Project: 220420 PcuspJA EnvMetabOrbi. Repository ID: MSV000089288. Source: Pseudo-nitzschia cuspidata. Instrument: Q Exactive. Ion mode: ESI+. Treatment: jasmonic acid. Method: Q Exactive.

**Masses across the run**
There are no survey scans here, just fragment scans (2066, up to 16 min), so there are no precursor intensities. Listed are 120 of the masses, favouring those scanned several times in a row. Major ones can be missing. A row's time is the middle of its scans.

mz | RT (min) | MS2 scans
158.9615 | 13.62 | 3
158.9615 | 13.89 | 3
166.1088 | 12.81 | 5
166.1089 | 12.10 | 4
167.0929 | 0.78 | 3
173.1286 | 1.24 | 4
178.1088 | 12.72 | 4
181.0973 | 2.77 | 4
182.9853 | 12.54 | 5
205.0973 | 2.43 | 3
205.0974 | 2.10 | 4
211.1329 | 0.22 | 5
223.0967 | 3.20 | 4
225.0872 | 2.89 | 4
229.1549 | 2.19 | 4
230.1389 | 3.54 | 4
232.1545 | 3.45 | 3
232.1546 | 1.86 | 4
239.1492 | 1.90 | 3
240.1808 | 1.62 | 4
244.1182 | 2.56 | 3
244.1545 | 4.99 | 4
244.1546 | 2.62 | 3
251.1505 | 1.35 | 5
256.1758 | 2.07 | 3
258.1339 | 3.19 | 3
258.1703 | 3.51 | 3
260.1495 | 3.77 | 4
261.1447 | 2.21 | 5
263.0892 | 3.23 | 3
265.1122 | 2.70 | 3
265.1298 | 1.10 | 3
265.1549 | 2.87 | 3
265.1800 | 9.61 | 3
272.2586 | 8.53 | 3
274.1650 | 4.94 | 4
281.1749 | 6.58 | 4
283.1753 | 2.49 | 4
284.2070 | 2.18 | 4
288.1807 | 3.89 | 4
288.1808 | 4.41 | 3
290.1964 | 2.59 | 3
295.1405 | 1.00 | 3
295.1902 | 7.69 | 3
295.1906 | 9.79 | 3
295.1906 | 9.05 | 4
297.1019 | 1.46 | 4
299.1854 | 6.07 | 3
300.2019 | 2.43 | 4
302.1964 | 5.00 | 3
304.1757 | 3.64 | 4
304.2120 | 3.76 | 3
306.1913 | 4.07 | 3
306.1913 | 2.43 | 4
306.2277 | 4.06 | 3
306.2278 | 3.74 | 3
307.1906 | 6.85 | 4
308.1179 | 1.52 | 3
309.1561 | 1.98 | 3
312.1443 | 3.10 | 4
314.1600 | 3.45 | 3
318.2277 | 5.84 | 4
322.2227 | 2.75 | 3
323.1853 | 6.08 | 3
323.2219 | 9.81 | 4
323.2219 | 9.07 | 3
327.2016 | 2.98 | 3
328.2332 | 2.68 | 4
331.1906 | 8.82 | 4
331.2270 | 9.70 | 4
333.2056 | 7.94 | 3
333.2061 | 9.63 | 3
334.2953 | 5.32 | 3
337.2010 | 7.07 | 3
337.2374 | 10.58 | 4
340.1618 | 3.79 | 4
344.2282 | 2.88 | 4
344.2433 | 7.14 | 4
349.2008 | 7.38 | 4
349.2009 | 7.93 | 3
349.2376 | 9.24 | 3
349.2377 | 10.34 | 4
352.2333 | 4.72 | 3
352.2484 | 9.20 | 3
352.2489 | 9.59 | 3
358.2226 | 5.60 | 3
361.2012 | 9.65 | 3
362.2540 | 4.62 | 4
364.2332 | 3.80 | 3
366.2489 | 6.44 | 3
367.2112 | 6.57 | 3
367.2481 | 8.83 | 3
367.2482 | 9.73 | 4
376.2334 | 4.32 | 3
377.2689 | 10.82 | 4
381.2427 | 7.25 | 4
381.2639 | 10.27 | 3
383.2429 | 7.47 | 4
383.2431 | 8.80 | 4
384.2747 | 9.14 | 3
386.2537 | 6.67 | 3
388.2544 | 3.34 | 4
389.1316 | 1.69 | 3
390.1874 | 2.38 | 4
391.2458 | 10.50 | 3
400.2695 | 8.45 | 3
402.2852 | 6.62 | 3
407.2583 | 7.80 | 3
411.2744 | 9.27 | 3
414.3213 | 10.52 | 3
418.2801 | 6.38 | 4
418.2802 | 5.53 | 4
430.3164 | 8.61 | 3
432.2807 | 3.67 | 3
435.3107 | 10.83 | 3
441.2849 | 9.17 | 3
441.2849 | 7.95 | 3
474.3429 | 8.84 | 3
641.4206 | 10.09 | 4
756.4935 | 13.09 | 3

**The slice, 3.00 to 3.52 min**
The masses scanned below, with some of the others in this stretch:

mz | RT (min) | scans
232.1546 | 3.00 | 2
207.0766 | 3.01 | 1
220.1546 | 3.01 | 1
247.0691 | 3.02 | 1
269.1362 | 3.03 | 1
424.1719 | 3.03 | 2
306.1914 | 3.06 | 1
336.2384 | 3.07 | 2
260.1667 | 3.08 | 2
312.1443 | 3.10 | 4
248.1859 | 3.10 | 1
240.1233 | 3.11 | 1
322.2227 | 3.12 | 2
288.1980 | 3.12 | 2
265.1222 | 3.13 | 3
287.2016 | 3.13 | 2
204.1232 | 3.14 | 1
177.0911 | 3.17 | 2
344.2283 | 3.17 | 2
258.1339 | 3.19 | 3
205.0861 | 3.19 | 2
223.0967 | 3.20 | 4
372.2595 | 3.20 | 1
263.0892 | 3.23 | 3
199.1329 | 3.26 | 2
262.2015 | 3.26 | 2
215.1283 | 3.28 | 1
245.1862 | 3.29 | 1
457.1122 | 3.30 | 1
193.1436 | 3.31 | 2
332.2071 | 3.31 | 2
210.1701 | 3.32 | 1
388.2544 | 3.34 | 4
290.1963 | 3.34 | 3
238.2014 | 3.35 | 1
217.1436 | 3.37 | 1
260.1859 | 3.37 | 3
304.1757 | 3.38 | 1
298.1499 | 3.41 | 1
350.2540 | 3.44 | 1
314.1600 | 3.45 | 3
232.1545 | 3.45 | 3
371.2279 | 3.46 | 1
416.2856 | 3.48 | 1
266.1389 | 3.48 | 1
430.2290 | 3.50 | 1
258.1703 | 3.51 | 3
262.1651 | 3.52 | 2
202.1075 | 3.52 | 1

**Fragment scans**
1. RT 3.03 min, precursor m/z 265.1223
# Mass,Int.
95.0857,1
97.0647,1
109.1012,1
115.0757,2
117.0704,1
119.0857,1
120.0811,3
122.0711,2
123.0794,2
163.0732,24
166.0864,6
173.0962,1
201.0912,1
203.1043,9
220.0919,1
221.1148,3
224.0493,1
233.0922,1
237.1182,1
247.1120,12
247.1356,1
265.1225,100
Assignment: Precursor loses H2O to 247.1120. Low-mass fragments fit 122.0711 C6H8N3+, 120.0811 C8H10N+, 115.0757 C6H11O2+.

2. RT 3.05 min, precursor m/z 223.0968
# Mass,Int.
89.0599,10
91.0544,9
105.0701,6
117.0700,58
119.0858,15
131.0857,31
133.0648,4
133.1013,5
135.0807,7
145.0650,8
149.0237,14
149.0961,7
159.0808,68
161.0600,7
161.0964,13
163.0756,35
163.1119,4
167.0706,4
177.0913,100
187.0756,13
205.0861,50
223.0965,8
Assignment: Composition C12H15O4+; not identified further. (p = 1.00).
Peaks: m/z 223.0965 C12H15O4+ precursor; m/z 205.0861 C12H13O3+ loss of H2O; m/z 187.0756 C12H11O2+ loss of 2 H2O; m/z 177.0913 C11H13O2+ loss of CH2O2; m/z 167.0706 C9H11O3+ loss of C3H4O; m/z 163.0756 C10H11O2+ loss of C2H4O2; m/z 161.0964 C11H13O+ loss of CH2O3; m/z 161.0600 C10H9O2+ loss of C2H6O2; m/z 159.0808 C11H11O+ loss of CH2O2 + H2O; m/z 149.0961 C10H13O+ loss of C2H2O3; m/z 149.0237 C8H5O3+ loss of C4H10O; m/z 145.0650 C10H9O+ loss of C2H6O3; m/z 135.0807 C9H11O+ loss of C3H4O3; m/z 133.0648 C9H9O+ loss of C3H6O3; m/z 131.0857 C10H11+ loss of C2H4O4; m/z 119.0858 C9H11+; m/z 117.0700 C9H9+; m/z 105.0701 C8H9+; m/z 91.0544 C7H7+; m/z 89.0599 C4H9O2+

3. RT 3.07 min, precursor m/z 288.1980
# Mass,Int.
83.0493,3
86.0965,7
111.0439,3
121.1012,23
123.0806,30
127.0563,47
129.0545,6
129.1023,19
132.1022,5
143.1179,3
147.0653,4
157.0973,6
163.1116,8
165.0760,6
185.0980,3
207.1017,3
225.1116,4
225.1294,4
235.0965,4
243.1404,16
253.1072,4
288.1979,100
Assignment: Precursor loses C2H7N to 243.1404. Low-mass fragments fit 132.1022 C6H14NO2+, 86.0965 C5H12N+, 83.0493 C5H7O+. Often a marker: 86.0965 (leucine or isoleucine immonium); isomers are possible.

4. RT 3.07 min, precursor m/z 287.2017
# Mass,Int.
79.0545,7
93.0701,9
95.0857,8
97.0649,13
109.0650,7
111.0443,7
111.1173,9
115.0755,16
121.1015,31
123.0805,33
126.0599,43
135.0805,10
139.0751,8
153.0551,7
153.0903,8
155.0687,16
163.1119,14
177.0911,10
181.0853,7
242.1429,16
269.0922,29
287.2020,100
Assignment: Precursor loses C2H7N to 242.1429. Low-mass fragments fit 163.1119 C11H15O+, 135.0805 C9H11O+, 115.0755 C6H11O2+, 111.1173 C8H15+, 111.0443 C6H7O2+, 109.0650 C7H9O+, 97.0649 C6H9O+, 95.0857 C7H11+, 93.0701 C7H9+, 79.0545 C6H7+.

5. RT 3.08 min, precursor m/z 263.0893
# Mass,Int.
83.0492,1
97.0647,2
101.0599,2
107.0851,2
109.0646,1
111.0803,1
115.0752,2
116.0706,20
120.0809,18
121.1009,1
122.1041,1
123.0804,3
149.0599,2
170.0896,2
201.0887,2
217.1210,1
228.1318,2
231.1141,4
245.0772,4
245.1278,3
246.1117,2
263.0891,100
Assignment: Low-mass fragments fit 120.0809 C8H10N+, 116.0706 C5H10NO2+, 115.0752 C6H11O2+, 111.0803 C7H11O+, 109.0646 C7H9O+, 101.0599 C5H9O2+, 97.0647 C6H9O+, 83.0492 C5H7O+. Often a marker: 120.0809 (phenylalanine immonium); isomers are possible.

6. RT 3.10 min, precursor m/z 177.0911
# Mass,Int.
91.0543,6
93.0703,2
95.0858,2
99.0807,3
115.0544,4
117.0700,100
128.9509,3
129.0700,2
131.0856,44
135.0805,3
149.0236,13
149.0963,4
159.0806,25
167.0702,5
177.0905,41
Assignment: Composition C11H13O2+; not identified further. (p = 1.00).
Peaks: m/z 177.0905 C11H13O2+ precursor; m/z 159.0806 C11H11O+ loss of H2O; m/z 149.0963 C10H13O+ loss of CO; m/z 131.0856 C10H11+ loss of CH2O2; m/z 117.0700 C9H9+ loss of C2H4O2; m/z 115.0544 C9H7+ loss of C2H6O2; m/z 91.0543 C7H7+ loss of C4H6O2

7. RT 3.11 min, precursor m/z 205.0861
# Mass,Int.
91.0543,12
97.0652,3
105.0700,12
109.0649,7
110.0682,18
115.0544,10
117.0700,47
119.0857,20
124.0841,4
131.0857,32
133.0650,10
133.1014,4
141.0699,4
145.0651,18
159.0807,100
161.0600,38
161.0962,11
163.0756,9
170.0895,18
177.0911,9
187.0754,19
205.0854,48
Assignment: Composition C12H13O3+; not identified further. (p = 1.00).
Peaks: m/z 205.0854 C12H13O3+ precursor; m/z 187.0754 C12H11O2+ loss of H2O; m/z 177.0911 C11H13O2+ loss of CO; m/z 163.0756 C10H11O2+ loss of C2H2O; m/z 161.0962 C11H13O+ loss of CO2; m/z 161.0600 C10H9O2+ loss of C2H4O; m/z 159.0807 C11H11O+ loss of CH2O2; m/z 145.0651 C10H9O+ loss of C2H4O2; m/z 133.0650 C9H9O+ loss of C3H4O2; m/z 131.0857 C10H11+ loss of C2H2O3; m/z 119.0857 C9H11+ loss of C3H2O3; m/z 117.0700 C9H9+ loss of C3H4O3; m/z 115.0544 C9H7+ loss of C3H6O3; m/z 109.0649 C7H9O+ loss of C5H4O2; m/z 105.0700 C8H9+; m/z 91.0543 C7H7+

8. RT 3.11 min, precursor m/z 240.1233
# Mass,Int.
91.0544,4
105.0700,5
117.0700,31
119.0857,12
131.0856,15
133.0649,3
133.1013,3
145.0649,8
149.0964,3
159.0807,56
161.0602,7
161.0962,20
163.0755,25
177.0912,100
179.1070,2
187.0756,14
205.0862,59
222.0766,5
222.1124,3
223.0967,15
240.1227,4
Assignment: C12H18NO4+; most likely C12H14O4 as [M+NH4]+. No structure assigned. (p = 0.86).
Peaks: m/z 240.1227 C12H18NO4+ precursor; m/z 223.0967 C12H15O4+ loss of NH3; m/z 205.0862 C12H13O3+ loss of H2O + NH3; m/z 187.0756 C12H11O2+ loss of 2 H2O + NH3; m/z 177.0912 C11H13O2+ loss of CH5NO2; m/z 163.0755 C10H11O2+ loss of C2H7NO2; m/z 161.0962 C11H13O+ loss of CH5NO3; m/z 161.0602 C10H9O2+; m/z 159.0807 C11H11O+; m/z 145.0649 C10H9O+; m/z 131.0856 C10H11+; m/z 119.0857 C9H11+; m/z 117.0700 C9H9+; m/z 105.0700 C8H9+

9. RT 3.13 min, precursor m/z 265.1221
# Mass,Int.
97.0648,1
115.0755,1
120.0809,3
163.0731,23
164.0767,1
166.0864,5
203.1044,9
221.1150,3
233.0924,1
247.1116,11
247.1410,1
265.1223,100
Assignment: Precursor loses H2O to 247.1116. Low-mass fragments fit 120.0809 C8H10N+.

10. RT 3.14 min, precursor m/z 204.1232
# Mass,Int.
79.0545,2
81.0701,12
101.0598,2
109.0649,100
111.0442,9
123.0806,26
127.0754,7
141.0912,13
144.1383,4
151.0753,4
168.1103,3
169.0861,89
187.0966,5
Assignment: Composition C9H18NO4+; not identified further. (p = 1.00).
Peaks: m/z 187.0966 C9H15O4+ loss of NH3; m/z 169.0861 C9H13O3+ loss of H2O + NH3; m/z 141.0912 C8H13O2+ loss of CH5NO2; m/z 127.0754 C7H11O2+ loss of C2H7NO2; m/z 111.0442 C6H7O2+; m/z 109.0649 C7H9O+; m/z 81.0701 C6H9+

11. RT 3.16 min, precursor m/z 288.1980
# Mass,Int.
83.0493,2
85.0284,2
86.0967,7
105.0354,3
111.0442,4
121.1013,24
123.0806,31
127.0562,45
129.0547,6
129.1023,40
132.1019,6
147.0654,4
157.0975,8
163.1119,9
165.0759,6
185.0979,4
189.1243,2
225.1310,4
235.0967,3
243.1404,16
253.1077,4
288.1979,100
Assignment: Precursor loses C2H7N to 243.1404. Low-mass fragments fit 163.1119 C11H15O+, 132.1019 C6H14NO2+, 111.0442 C6H7O2+, 86.0967 C5H12N+. Often a marker: 86.0967 (leucine or isoleucine immonium); isomers are possible.

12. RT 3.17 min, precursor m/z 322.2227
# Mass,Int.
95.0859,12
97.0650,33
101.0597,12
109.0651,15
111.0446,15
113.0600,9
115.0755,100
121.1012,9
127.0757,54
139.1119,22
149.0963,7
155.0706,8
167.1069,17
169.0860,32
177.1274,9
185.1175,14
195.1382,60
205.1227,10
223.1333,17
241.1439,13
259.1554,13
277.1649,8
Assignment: Best ion formula, uncertain: C15H32NO6+. (p = 0.57).
Peaks: m/z 277.1649 C13H25O6+ loss of C2H7N; m/z 241.1439 C13H21O4+; m/z 223.1333 C13H19O3+; m/z 205.1227 C13H17O2+; m/z 195.1382 C12H19O2+; m/z 177.1274 C12H17O+; m/z 169.0860 C9H13O3+; m/z 167.1069 C10H15O2+; m/z 155.0706 C8H11O3+; m/z 149.0963 C10H13O+; m/z 139.1119 C9H15O+; m/z 127.0757 C7H11O2+; m/z 115.0755 C6H11O2+; m/z 113.0600 C6H9O2+; m/z 111.0446 C6H7O2+; m/z 109.0651 C7H9O+; m/z 101.0597 C5H9O2+; m/z 97.0650 C6H9O+; m/z 95.0859 C7H11+

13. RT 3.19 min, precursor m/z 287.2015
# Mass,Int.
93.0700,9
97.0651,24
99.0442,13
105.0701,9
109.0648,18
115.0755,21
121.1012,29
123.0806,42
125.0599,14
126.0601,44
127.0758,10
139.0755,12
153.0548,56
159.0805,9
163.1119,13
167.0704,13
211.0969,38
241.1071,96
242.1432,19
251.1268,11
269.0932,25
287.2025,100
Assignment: Precursor loses C2H7N to 242.1432. Low-mass fragments fit 163.1119 C11H15O+, 139.0755 C8H11O2+, 127.0758 C7H11O2+, 125.0599 C7H9O2+, 115.0755 C6H11O2+, 109.0648 C7H9O+, 105.0701 C8H9+, 99.0442 C5H7O2+, 97.0651 C6H9O+, 93.0700 C7H9+.

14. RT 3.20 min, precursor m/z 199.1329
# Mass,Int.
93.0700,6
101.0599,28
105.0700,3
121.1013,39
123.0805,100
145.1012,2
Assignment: Composition C11H19O3+; not identified further. (p = 1.00).
Peaks: m/z 101.0599 C5H9O2+ loss of C6H10O; m/z 93.0700 C7H9+

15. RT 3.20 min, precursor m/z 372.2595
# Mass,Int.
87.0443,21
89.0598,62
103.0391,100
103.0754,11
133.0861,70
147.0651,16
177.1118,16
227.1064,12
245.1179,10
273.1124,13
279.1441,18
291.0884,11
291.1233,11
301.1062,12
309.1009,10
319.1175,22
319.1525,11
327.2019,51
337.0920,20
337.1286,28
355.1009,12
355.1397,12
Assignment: C16H38NO8+; most likely C16H34O8 as [M+NH4]+. No structure assigned. (p = 0.92).
Peaks: m/z 327.2019 C14H31O8+ loss of C2H7N; m/z 177.1118 C8H17O4+; m/z 147.0651 C6H11O4+; m/z 103.0754 C5H11O2+; m/z 103.0391 C4H7O3+; m/z 89.0598 C4H9O2+; m/z 87.0443 C4H7O2+

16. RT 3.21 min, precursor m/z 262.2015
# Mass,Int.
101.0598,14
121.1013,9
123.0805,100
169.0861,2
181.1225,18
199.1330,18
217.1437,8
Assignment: Composition C13H28NO4+; not identified further. (p = 0.98).
Peaks: m/z 217.1437 C11H21O4+ loss of C2H7N; m/z 199.1330 C11H19O3+; m/z 181.1225 C11H17O2+; m/z 101.0598 C5H9O2+

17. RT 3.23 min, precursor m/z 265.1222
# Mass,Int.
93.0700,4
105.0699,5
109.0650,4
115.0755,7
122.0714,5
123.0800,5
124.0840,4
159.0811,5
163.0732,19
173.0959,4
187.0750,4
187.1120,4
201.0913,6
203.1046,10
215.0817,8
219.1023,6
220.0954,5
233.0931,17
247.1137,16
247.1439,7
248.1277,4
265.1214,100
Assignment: Precursor loses C6H6 to 187.0750. Low-mass fragments fit 173.0959 C12H13O+, 122.0714 C6H8N3+, 115.0755 C6H11O2+, 105.0699 C8H9+, 93.0700 C7H9+.

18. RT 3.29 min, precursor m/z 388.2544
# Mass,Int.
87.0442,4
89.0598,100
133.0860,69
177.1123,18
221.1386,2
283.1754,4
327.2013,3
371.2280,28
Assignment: Best structure, with high confidence: Octaethylene glycol, OCCOCCOCCOCCOCCOCCOCCOCCO (C16H34O9, [M+NH4]+). (p = 0.91).
Peaks: m/z 371.2280 C16H35O9+ loss of NH3; m/z 177.1123 C8H17O4+ (piece *CCOCCOCCOCCO); m/z 89.0598 C4H9O2+ (piece *CCOCCO); m/z 87.0442 C4H7O2+
Possible structures for C16H34O9 [M+NH4]+ (probability): 0.91 Octaethylene glycol, OCCOCCOCCOCCOCCOCCOCCOCCO; 0.09 something else

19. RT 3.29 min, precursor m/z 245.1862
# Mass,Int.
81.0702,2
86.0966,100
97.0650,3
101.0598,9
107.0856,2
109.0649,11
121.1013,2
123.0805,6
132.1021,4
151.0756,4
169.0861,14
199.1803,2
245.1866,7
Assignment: Tentatively Leucylleucine, CC(C)CC(N)C(=O)NC(CC(C)C)C(=O)O or a related isomer (C12H24N2O3, [M+H]+). (p = 0.67).
Peaks: m/z 245.1866 C12H25N2O3+ precursor; m/z 132.1021 C6H14NO2+; m/z 109.0649 C7H9O+; m/z 101.0598 C5H9O2+; m/z 86.0966 C5H12N+

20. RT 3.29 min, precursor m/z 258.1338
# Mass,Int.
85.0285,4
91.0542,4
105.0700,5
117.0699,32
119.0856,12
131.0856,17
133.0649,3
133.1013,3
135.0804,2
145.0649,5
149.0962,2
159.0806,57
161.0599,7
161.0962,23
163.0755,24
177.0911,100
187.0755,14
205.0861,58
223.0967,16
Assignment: Composition C12H20NO5+; not identified further. (p = 1.00).
Peaks: m/z 223.0967 C12H15O4+ loss of H2O + NH3; m/z 205.0861 C12H13O3+ loss of 2 H2O + NH3; m/z 187.0755 C12H11O2+; m/z 177.0911 C11H13O2+; m/z 163.0755 C10H11O2+; m/z 161.0962 C11H13O+; m/z 161.0599 C10H9O2+; m/z 159.0806 C11H11O+; m/z 145.0649 C10H9O+; m/z 131.0856 C10H11+; m/z 119.0856 C9H11+; m/z 117.0699 C9H9+; m/z 105.0700 C8H9+; m/z 91.0542 C7H7+

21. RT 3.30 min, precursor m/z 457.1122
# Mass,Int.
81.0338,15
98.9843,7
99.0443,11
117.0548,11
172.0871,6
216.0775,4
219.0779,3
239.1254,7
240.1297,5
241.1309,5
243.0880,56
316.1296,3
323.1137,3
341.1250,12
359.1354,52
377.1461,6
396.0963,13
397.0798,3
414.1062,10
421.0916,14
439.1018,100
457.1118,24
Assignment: [M+H]+ of C17H21N4O9P. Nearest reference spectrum flavin mononucleotide, Cc1cc2nc3c(=O)[nH]c(=O)nc-3n(CC(O)C(O)C(O)COP(=O)(O)O)c2cc1C; the fit is partial, so an isomer is as likely.
Peaks: m/z 457.1118 C17H22N4O9P+ precursor; m/z 439.1018 C17H20N4O8P+ loss of H2O; m/z 421.0916 C17H18N4O7P+ loss of 2 H2O; m/z 414.1062 C16H21N3O8P+ loss of HNCO; m/z 396.0963 C16H19N3O7P+ loss of CH3NO2; m/z 377.1461 C17H21N4O6+ loss of HPO3; m/z 359.1354 C17H19N4O5+ loss of H3PO4; m/z 316.1296 C16H18N3O4+; m/z 243.0880 C12H11N4O2+; m/z 216.0775 C11H10N3O2+; m/z 172.0871 C10H10N3+; m/z 117.0548 C5H9O3+; m/z 99.0443 C5H7O2+; m/z 98.9843 H4O4P+; m/z 81.0338 C5H5O+

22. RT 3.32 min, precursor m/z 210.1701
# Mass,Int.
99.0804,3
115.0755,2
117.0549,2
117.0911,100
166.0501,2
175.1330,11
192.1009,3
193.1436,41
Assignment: C9H24NO4+; most likely C9H20O4 as [M+NH4]+. No structure assigned. (p = 0.99).
Peaks: m/z 193.1436 C9H21O4+ loss of NH3; m/z 175.1330 C9H19O3+ loss of H2O + NH3; m/z 117.0911 C6H13O2+
Possible structures for C9H20O4 [M+NH4]+ (probability): 0.12 1-[2-(2-hydroxypropoxy)propoxy]propan-2-ol, CC(O)COCC(C)OCC(C)O; 0.08 3-[3-(3-hydroxypropoxy)propoxy]propan-1-ol, OCCCOCCCOCCCO; 0.80 something else

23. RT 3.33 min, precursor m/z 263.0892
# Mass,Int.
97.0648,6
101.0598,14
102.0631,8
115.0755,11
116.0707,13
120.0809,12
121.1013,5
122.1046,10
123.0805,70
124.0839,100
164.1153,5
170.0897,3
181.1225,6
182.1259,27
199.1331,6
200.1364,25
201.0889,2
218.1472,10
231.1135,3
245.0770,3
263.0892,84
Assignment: Low-mass fragments fit 120.0809 C8H10N+, 116.0707 C5H10NO2+, 115.0755 C6H11O2+, 101.0598 C5H9O2+, 97.0648 C6H9O+.

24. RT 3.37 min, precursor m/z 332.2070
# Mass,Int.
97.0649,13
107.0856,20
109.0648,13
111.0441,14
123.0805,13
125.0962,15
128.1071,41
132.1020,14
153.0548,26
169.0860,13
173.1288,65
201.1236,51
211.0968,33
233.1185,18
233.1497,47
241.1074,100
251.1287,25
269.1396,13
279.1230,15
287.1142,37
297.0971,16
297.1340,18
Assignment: Best ion formula, uncertain: C16H30NO6+. This ion alone may not settle the call. Some main peaks are unassigned, so the spectrum may be mixed.

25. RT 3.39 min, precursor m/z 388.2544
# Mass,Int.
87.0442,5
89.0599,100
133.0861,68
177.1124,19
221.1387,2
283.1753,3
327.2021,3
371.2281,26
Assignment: Best structure, with high confidence: Octaethylene glycol, OCCOCCOCCOCCOCCOCCOCCOCCO (C16H34O9, [M+NH4]+). (p = 0.91).
Peaks: m/z 371.2281 C16H35O9+ loss of NH3; m/z 177.1124 C8H17O4+ (piece *CCOCCOCCOCCO); m/z 89.0599 C4H9O2+ (piece *CCOCCO); m/z 87.0442 C4H7O2+
Possible structures for C16H34O9 [M+NH4]+ (probability): 0.91 Octaethylene glycol, OCCOCCOCCOCCOCCOCCOCCOCCO; 0.09 something else

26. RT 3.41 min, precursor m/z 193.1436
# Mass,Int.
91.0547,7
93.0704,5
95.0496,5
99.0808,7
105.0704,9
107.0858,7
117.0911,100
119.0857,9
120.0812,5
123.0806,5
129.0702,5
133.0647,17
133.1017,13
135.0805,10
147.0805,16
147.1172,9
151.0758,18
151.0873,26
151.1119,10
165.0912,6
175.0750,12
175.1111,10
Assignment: Comes out with scan 22, and together they fit one molecule, C9H20O4, as [M+NH4]+ there and [M+H]+ here. The ion is then C9H21O4+.

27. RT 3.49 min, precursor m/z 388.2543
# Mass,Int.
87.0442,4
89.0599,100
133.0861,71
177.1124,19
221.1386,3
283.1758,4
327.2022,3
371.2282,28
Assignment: Best structure, with high confidence: Octaethylene glycol, OCCOCCOCCOCCOCCOCCOCCOCCO (C16H34O9, [M+NH4]+). (p = 0.91).
Peaks: m/z 371.2282 C16H35O9+ loss of NH3; m/z 177.1124 C8H17O4+ (piece *CCOCCOCCOCCO); m/z 89.0599 C4H9O2+ (piece *CCOCCO)
Possible structures for C16H34O9 [M+NH4]+ (probability): 0.91 Octaethylene glycol, OCCOCCOCCOCCOCCOCCOCCOCCO; 0.09 something else

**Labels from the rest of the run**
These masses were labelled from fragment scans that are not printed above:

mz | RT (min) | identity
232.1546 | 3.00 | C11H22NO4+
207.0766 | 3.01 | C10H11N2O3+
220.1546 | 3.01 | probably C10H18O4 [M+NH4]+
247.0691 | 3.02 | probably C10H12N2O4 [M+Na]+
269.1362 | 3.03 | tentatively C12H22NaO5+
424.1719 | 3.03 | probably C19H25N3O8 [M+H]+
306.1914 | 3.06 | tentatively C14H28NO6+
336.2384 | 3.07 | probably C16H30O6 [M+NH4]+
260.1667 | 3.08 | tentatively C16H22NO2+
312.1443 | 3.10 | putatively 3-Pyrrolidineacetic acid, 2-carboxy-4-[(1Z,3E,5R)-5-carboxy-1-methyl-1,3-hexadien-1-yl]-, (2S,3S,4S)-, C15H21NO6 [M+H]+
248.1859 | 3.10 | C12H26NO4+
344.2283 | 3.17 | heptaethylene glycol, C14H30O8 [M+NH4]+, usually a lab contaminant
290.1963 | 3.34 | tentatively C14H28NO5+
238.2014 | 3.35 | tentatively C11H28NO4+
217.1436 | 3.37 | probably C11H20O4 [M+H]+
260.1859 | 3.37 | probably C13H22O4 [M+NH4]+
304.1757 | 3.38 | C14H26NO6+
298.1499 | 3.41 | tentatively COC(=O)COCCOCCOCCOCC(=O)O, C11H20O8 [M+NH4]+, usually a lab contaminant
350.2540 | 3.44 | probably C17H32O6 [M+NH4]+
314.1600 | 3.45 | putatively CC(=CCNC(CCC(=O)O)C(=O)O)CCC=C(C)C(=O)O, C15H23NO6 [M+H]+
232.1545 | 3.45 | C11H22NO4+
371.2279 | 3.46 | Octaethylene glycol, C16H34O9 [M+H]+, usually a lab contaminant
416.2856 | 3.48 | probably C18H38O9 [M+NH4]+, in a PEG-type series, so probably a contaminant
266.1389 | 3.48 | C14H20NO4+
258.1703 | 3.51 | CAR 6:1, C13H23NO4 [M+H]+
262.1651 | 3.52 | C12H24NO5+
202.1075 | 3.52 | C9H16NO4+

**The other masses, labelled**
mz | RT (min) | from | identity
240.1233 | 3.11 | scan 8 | probably C12H14O4 [M+NH4]+
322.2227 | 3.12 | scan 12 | tentatively C15H32NO6+
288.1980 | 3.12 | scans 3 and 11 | unassigned
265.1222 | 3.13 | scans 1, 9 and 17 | unassigned
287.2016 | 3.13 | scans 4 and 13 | unassigned
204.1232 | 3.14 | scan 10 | C9H18NO4+
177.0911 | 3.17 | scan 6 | C11H13O2+
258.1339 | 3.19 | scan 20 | C12H20NO5+
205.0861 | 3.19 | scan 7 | C12H13O3+
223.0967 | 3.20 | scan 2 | C12H15O4+
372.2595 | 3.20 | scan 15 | probably C16H34O8 [M+NH4]+, in a PEG-type series, so probably a contaminant
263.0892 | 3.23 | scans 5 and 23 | unassigned
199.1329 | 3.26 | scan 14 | C11H19O3+
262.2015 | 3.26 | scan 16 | C13H28NO4+
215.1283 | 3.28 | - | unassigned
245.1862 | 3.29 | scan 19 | tentatively Leucylleucine or an isomer, C12H24N2O3 [M+H]+
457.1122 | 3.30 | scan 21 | tentatively flavin mononucleotide or an isomer, C17H21N4O9P [M+H]+
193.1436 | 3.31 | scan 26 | probably C9H20O4 [M+H]+
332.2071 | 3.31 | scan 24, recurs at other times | tentatively C16H30NO6+ (the spectrum may be mixed) (perhaps background, or a peak's tail)
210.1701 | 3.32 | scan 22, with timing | probably [M+NH4]+ of the molecule that gives 193.1436 (C9H20O4)
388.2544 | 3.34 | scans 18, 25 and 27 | Octaethylene glycol, C16H34O9 [M+NH4]+, usually a lab contaminant
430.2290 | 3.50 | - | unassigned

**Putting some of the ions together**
- At 3.31 min, 2 masses probably come from one molecule, C9H20O4: 193.1436 [M+H]+ and 210.1701 [M+NH4]+.